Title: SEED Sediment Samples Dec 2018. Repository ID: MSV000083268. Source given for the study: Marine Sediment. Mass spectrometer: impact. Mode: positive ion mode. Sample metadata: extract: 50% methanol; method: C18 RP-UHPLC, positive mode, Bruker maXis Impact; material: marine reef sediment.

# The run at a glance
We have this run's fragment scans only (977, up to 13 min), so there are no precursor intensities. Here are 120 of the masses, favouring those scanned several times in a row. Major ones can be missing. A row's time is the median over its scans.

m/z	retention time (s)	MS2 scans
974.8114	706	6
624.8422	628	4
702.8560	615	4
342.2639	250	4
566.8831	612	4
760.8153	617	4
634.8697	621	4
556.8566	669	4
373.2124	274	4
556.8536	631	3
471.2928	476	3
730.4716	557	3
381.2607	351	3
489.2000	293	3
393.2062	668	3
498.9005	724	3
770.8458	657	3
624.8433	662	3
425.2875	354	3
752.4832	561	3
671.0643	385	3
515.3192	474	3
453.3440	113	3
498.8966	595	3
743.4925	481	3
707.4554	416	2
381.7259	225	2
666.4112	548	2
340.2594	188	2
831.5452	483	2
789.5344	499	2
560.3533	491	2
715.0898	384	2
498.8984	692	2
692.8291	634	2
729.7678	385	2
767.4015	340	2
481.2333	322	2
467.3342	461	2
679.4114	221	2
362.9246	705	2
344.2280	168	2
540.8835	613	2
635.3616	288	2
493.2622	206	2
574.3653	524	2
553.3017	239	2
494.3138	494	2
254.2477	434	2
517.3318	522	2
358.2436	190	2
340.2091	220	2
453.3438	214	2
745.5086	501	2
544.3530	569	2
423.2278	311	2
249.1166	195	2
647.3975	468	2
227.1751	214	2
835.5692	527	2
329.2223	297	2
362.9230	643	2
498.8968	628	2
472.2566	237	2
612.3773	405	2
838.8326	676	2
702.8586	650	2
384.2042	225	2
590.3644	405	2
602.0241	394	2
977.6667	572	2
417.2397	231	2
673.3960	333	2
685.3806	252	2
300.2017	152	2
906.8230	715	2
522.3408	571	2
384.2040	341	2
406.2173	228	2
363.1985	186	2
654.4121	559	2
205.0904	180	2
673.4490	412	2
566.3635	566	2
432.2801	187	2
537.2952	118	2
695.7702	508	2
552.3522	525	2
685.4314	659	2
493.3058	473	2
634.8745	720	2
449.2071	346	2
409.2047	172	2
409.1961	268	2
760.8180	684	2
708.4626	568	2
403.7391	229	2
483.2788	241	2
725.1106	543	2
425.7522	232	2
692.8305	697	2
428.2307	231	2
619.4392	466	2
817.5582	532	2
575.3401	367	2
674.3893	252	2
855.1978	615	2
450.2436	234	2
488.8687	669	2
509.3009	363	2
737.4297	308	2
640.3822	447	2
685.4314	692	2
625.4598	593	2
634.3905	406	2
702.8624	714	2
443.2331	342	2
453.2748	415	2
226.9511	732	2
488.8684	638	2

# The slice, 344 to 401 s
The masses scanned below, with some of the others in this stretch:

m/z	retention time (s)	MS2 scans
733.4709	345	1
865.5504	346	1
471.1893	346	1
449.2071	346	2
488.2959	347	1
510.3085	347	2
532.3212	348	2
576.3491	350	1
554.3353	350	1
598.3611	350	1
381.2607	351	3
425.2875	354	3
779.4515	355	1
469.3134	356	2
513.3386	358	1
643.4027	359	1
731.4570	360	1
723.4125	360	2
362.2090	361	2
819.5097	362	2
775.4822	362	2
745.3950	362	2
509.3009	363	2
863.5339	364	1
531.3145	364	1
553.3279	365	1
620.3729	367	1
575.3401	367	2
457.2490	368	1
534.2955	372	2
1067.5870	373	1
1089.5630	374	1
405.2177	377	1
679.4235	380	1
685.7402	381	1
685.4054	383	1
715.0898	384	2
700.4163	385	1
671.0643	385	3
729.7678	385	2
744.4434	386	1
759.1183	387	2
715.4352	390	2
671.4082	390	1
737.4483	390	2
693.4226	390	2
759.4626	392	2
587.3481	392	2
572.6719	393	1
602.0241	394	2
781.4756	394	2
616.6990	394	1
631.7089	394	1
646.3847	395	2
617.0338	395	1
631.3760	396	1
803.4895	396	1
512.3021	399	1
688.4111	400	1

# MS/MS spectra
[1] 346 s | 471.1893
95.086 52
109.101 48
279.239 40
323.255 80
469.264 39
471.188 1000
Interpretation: Composition C26H28N2NaO5+; not identified further. Another ion of the same compound would help confirm this.

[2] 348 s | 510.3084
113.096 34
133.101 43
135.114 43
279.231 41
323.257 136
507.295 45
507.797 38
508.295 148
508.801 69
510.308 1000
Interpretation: Small ions: 133.101 C10H13+, 113.096 C7H13O+. Formula: undetermined. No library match.

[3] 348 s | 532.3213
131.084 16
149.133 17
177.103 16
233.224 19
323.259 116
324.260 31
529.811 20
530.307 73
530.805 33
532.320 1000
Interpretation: Small ions: 149.133 C11H17+. Formula: undetermined. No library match.

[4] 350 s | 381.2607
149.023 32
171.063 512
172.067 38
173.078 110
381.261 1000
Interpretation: Tentative composition C20H38NaO5+. Estimated probability 0.67.
Peak assignments:
- 171.063 C6H12NaO4+
- 173.078 C6H14NaO4+
- 381.261 C20H38NaO5+ precursor

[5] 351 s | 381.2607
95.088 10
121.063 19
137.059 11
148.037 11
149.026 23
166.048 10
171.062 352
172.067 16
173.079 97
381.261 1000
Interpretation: Tentative composition C20H38NaO5+. Estimated probability 0.67.
Peak assignments:
- 121.063 C6H10NaO+
- 171.062 C6H12NaO4+
- 173.079 C6H14NaO4+
- 381.261 C20H38NaO5+ precursor

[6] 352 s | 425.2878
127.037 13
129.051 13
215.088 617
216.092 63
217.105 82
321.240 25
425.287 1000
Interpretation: C22H42NaO6+; most likely C22H42O6 as [M+Na]+. No structure assigned. Estimated probability 0.74.
Peak assignments:
- 215.088 C8H16NaO5+
- 217.105 C8H18NaO5+
- 425.287 C22H42NaO6+ precursor

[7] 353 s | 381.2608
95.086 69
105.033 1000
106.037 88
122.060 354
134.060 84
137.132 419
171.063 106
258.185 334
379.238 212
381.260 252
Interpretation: Small ions: 137.132 C10H17+, 122.060 C7H8NO+, 95.086 C7H11+. Formula: undetermined. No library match.

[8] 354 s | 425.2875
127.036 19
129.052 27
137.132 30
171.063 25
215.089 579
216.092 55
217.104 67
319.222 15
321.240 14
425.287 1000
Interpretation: C22H42NaO6+; most likely C22H42O6 as [M+Na]+. No structure assigned. Estimated probability 0.75.
Peak assignments:
- 129.052 C4H10NaO3+
- 137.132 C10H17+
- 171.063 C6H12NaO4+
- 215.089 C8H16NaO5+
- 217.104 C8H18NaO5+
- 425.287 C22H42NaO6+ precursor

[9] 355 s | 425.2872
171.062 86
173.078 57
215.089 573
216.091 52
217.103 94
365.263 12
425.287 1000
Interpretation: C22H42NaO6+; most likely C22H42O6 as [M+Na]+. No structure assigned. Estimated probability 0.76.
Peak assignments:
- 171.062 C6H12NaO4+
- 173.078 C6H14NaO4+
- 215.089 C8H16NaO5+
- 425.287 C22H42NaO6+ precursor

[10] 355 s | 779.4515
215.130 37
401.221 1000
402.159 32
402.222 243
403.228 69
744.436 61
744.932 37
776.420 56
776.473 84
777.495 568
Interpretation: C48H60N4NaO4+; most likely C24H30N2O2 as [2M+Na]+. No structure assigned. Another ion of the same compound would help confirm this. Estimated probability 0.81.

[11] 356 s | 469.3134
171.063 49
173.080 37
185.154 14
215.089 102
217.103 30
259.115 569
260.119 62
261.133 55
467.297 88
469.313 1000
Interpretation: Ranked ion formulas (unconfirmed): C24H46NaO7+, score 0.45. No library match.

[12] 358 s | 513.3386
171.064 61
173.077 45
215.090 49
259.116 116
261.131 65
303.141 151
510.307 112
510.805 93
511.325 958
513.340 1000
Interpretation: Tentative composition C26H50NaO8+.

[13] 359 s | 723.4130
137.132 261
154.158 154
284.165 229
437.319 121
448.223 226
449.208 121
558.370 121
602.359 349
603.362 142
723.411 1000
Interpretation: C43H55N4O6+; most likely C43H54N4O6 as [M+H]+. No structure assigned. Estimated probability 0.75.
Peak assignments:
- 137.132 C10H17+
- 154.158 C10H20N+
- 284.165 C18H22NO2+
- 437.319 C33H41+
- 448.223 C26H30N3O4+
- 449.208 C26H29N2O5+
- 602.359 C36H48N3O5+
- 723.411 C43H55N4O6+ precursor

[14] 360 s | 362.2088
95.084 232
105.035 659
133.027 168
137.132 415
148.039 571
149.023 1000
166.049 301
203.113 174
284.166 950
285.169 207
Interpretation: Small ions: 137.132 C10H17+. Formula: undetermined. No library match.

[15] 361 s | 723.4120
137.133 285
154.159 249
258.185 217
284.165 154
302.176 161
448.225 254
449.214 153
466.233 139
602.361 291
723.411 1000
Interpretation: C43H55N4O6+; most likely C43H54N4O6 as [M+H]+. No structure assigned. Estimated probability 0.80.
Peak assignments:
- 137.133 C10H17+
- 154.159 C10H20N+
- 258.185 C17H24NO+
- 302.176 C18H24NO3+
- 466.233 C26H32N3O5+
- 723.411 C43H55N4O6+ precursor

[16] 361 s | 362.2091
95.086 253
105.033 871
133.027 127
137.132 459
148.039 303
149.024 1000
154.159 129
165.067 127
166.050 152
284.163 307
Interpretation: Precursor loses C6H6 to 284.163. Ranked ion formulas (unconfirmed): C17H33NO5P+, score 0.55. The first would be C17H32NO5P as [M+H]+. If C17H33NO5P+: assigned ions: 284.163 C11H27NO5P+, 165.067 C6H14O3P+, 154.159 C10H20N+, 148.039 C8H6NO2+, 137.132 C10H17+, 105.033 C7H5O+, 95.086 C7H11+. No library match.

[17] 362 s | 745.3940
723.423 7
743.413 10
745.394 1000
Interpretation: Appears at about the same time as scan 13, and together they fit one molecule, C43H54N4O6, as [M+H]+ there and [M+Na]+ here. The ion is then C43H54N4NaO6+.

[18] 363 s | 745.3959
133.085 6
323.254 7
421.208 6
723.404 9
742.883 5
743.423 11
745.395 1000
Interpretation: Comes out with scan 13, and together they fit one molecule, C43H54N4O6, as [M+H]+ there and [M+Na]+ here. That would make the ion C43H54N4NaO6+.

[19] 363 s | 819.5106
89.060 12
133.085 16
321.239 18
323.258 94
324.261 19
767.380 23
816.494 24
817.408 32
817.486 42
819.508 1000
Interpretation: Small ions: 133.085 C6H13O3+, 89.060 C4H9O2+. Formula: undetermined. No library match.

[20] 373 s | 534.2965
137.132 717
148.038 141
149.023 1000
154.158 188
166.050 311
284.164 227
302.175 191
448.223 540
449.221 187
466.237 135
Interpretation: Small ions: 137.132 C10H17+. Formula: undetermined. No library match.

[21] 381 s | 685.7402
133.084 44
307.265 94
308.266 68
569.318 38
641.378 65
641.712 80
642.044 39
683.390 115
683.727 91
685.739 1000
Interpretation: Formula: undetermined. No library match.

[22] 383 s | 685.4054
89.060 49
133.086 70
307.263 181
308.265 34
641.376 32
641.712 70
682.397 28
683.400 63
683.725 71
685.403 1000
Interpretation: Small ions: 133.086 C6H13O3+, 89.060 C4H9O2+. Formula: undetermined. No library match.

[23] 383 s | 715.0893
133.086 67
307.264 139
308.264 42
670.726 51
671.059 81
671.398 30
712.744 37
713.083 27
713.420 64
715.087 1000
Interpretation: Small ions: 133.086 C6H13O3+. Formula: undetermined. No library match.

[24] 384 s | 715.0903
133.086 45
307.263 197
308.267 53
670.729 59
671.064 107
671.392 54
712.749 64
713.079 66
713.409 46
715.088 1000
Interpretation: Small ions: 133.086 C6H13O3+. Formula: undetermined. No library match.

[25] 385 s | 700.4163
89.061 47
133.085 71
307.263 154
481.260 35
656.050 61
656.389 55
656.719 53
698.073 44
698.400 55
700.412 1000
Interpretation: Formula: undetermined. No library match.

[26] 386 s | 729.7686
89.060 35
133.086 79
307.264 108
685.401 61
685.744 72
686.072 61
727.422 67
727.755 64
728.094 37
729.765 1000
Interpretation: Small ions: 133.086 C6H13O3+, 89.060 C4H9O2+. Formula: undetermined. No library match.

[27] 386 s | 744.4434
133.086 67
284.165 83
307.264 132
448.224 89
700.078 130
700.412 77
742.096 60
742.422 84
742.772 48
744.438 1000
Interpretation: Small ions: 133.086 C6H13O3+. Formula: undetermined. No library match.

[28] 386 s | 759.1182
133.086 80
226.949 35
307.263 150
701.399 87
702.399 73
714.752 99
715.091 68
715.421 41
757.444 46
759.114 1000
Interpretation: Small ions: 133.086 C6H13O3+. Formula: undetermined. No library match.

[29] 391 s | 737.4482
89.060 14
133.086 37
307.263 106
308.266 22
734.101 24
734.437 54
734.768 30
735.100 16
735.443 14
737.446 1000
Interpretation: Small ions: 133.086 C6H13O3+, 89.060 C4H9O2+. Formula: undetermined. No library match.

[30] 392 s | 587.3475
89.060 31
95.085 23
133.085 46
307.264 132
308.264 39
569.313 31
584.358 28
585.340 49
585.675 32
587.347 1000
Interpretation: Small ions: 95.085 C7H11+, 89.060 C4H9O2+. Formula: undetermined. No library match.

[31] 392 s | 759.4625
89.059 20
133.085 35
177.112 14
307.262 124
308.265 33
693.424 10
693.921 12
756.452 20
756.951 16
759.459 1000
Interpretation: Small ions: 133.085 C6H13O3+, 89.059 C4H9O2+. Formula: undetermined. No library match.

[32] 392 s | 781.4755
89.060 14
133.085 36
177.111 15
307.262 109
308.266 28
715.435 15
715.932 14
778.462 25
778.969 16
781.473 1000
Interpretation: Tentative composition C42H69O13+. A better scan would help confirm this. Estimated probability 0.67.
Peak assignments:
- 89.060 C4H9O2+
- 133.085 C6H13O3+
- 177.111 C8H17O4+
- 307.262 C20H35O2+

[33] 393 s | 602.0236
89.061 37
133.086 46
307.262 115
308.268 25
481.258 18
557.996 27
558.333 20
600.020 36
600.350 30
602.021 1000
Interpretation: Small ions: 133.086 C6H13O3+. Formula: undetermined. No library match.

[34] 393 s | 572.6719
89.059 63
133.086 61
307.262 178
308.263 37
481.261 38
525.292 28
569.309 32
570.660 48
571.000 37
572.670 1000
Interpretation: Small ions: 133.086 C6H13O3+, 89.059 C4H9O2+. Formula: undetermined. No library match.

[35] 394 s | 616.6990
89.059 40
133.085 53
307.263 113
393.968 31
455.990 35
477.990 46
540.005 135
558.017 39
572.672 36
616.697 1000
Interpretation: Small ions: 89.059 C4H9O2+. Formula: undetermined. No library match.

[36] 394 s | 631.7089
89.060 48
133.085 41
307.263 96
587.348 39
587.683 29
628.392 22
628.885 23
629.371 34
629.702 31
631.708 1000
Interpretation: Small ions: 133.085 C6H13O3+, 89.060 C4H9O2+. Formula: undetermined. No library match.

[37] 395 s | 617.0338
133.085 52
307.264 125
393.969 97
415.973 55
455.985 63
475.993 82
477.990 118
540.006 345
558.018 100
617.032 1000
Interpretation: Small ions: 133.085 C6H13O3+. Formula: undetermined. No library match.

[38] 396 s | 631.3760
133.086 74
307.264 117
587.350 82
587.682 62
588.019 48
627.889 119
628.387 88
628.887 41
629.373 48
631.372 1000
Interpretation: Small ions: 133.086 C6H13O3+. Formula: undetermined. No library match.

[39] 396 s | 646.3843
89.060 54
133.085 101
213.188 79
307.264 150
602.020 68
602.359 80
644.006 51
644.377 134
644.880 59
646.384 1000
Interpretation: Small ions: 89.060 C4H9O2+. Formula: undetermined. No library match.

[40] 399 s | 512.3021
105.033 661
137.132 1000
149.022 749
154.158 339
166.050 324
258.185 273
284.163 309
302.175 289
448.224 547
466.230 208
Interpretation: Small ions: 154.158 C10H20N+, 137.132 C10H17+. Formula: undetermined. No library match.

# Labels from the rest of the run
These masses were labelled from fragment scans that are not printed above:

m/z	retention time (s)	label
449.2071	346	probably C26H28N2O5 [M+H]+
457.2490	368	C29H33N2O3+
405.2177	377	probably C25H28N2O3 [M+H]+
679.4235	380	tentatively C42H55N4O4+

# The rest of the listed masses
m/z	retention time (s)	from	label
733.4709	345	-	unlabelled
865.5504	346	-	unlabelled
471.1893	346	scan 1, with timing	probably [M+Na]+ of the molecule that gives 449.2071 (C26H28N2O5)
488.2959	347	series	probably an ethoxylated polymer, one of a series 44.026 Da apart in neutral mass
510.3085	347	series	probably an ethoxylated polymer, one of a series 44.026 Da apart in neutral mass
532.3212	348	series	probably an ethoxylated polymer, one of a series 44.026 Da apart in neutral mass
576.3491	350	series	probably an ethoxylated polymer, one of a series 44.026 Da apart in neutral mass
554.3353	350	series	probably an ethoxylated polymer, one of a series 44.026 Da apart in neutral mass
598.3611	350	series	probably an ethoxylated polymer, one of a series 44.026 Da apart in neutral mass
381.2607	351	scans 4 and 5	tentatively C20H38NaO5+
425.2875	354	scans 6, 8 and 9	probably C22H42O6 [M+Na]+
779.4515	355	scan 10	probably C24H30N2O2 [2M+Na]+
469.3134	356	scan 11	unlabelled
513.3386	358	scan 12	tentatively C26H50NaO8+
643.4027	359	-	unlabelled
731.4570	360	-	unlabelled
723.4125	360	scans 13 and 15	probably C43H54N4O6 [M+H]+
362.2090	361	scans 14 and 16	unlabelled
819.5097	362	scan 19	unlabelled
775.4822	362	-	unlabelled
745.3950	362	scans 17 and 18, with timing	probably [M+Na]+ of the molecule that gives 723.4125 (C43H54N4O6)
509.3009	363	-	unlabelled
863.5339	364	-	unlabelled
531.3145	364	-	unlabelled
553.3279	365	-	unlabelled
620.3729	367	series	probably an ethoxylated polymer, one of a series 44.026 Da apart in neutral mass
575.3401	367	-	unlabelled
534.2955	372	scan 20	unlabelled
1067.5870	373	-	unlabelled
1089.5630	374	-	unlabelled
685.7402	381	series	probably an ethoxylated polymer, one of a series 44.026 Da apart in neutral mass
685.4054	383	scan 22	unlabelled
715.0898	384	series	probably an ethoxylated polymer, one of a series 44.026 Da apart in neutral mass
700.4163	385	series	probably an ethoxylated polymer, one of a series 44.026 Da apart in neutral mass
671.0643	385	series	probably an ethoxylated polymer, one of a series 44.026 Da apart in neutral mass
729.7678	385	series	probably an ethoxylated polymer, one of a series 44.026 Da apart in neutral mass
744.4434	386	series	probably an ethoxylated polymer, one of a series 44.026 Da apart in neutral mass
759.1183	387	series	probably an ethoxylated polymer, one of a series 44.026 Da apart in neutral mass
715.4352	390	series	probably an ethoxylated polymer, one of a series 44.026 Da apart in neutral mass
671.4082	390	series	probably an ethoxylated polymer, one of a series 44.026 Da apart in neutral mass
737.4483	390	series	probably an ethoxylated polymer, one of a series 44.026 Da apart in neutral mass
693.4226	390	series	probably an ethoxylated polymer, one of a series 44.026 Da apart in neutral mass
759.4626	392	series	probably an ethoxylated polymer, one of a series 44.026 Da apart in neutral mass
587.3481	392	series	probably an ethoxylated polymer, one of a series 44.026 Da apart in neutral mass
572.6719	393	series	probably an ethoxylated polymer, one of a series 44.026 Da apart in neutral mass
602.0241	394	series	probably an ethoxylated polymer, one of a series 44.026 Da apart in neutral mass
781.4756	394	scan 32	tentatively C42H69O13+, in a PEG-type series, so probably a contaminant
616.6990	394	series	probably an ethoxylated polymer, one of a series 44.026 Da apart in neutral mass
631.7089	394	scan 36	unlabelled
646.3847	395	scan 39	unlabelled
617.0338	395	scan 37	unlabelled
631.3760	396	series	probably an ethoxylated polymer, one of a series 44.026 Da apart in neutral mass
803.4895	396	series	probably an ethoxylated polymer, one of a series 44.026 Da apart in neutral mass
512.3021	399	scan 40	unlabelled
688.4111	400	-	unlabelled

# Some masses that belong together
- At 346 s, 2 masses probably come from one molecule, C26H28N2O5: 449.2071 [M+H]+ and 471.1893 [M+Na]+.
- At 360 s, 2 masses probably come from one molecule, C43H54N4O6: 723.4125 [M+H]+ and 745.3950 [M+Na]+.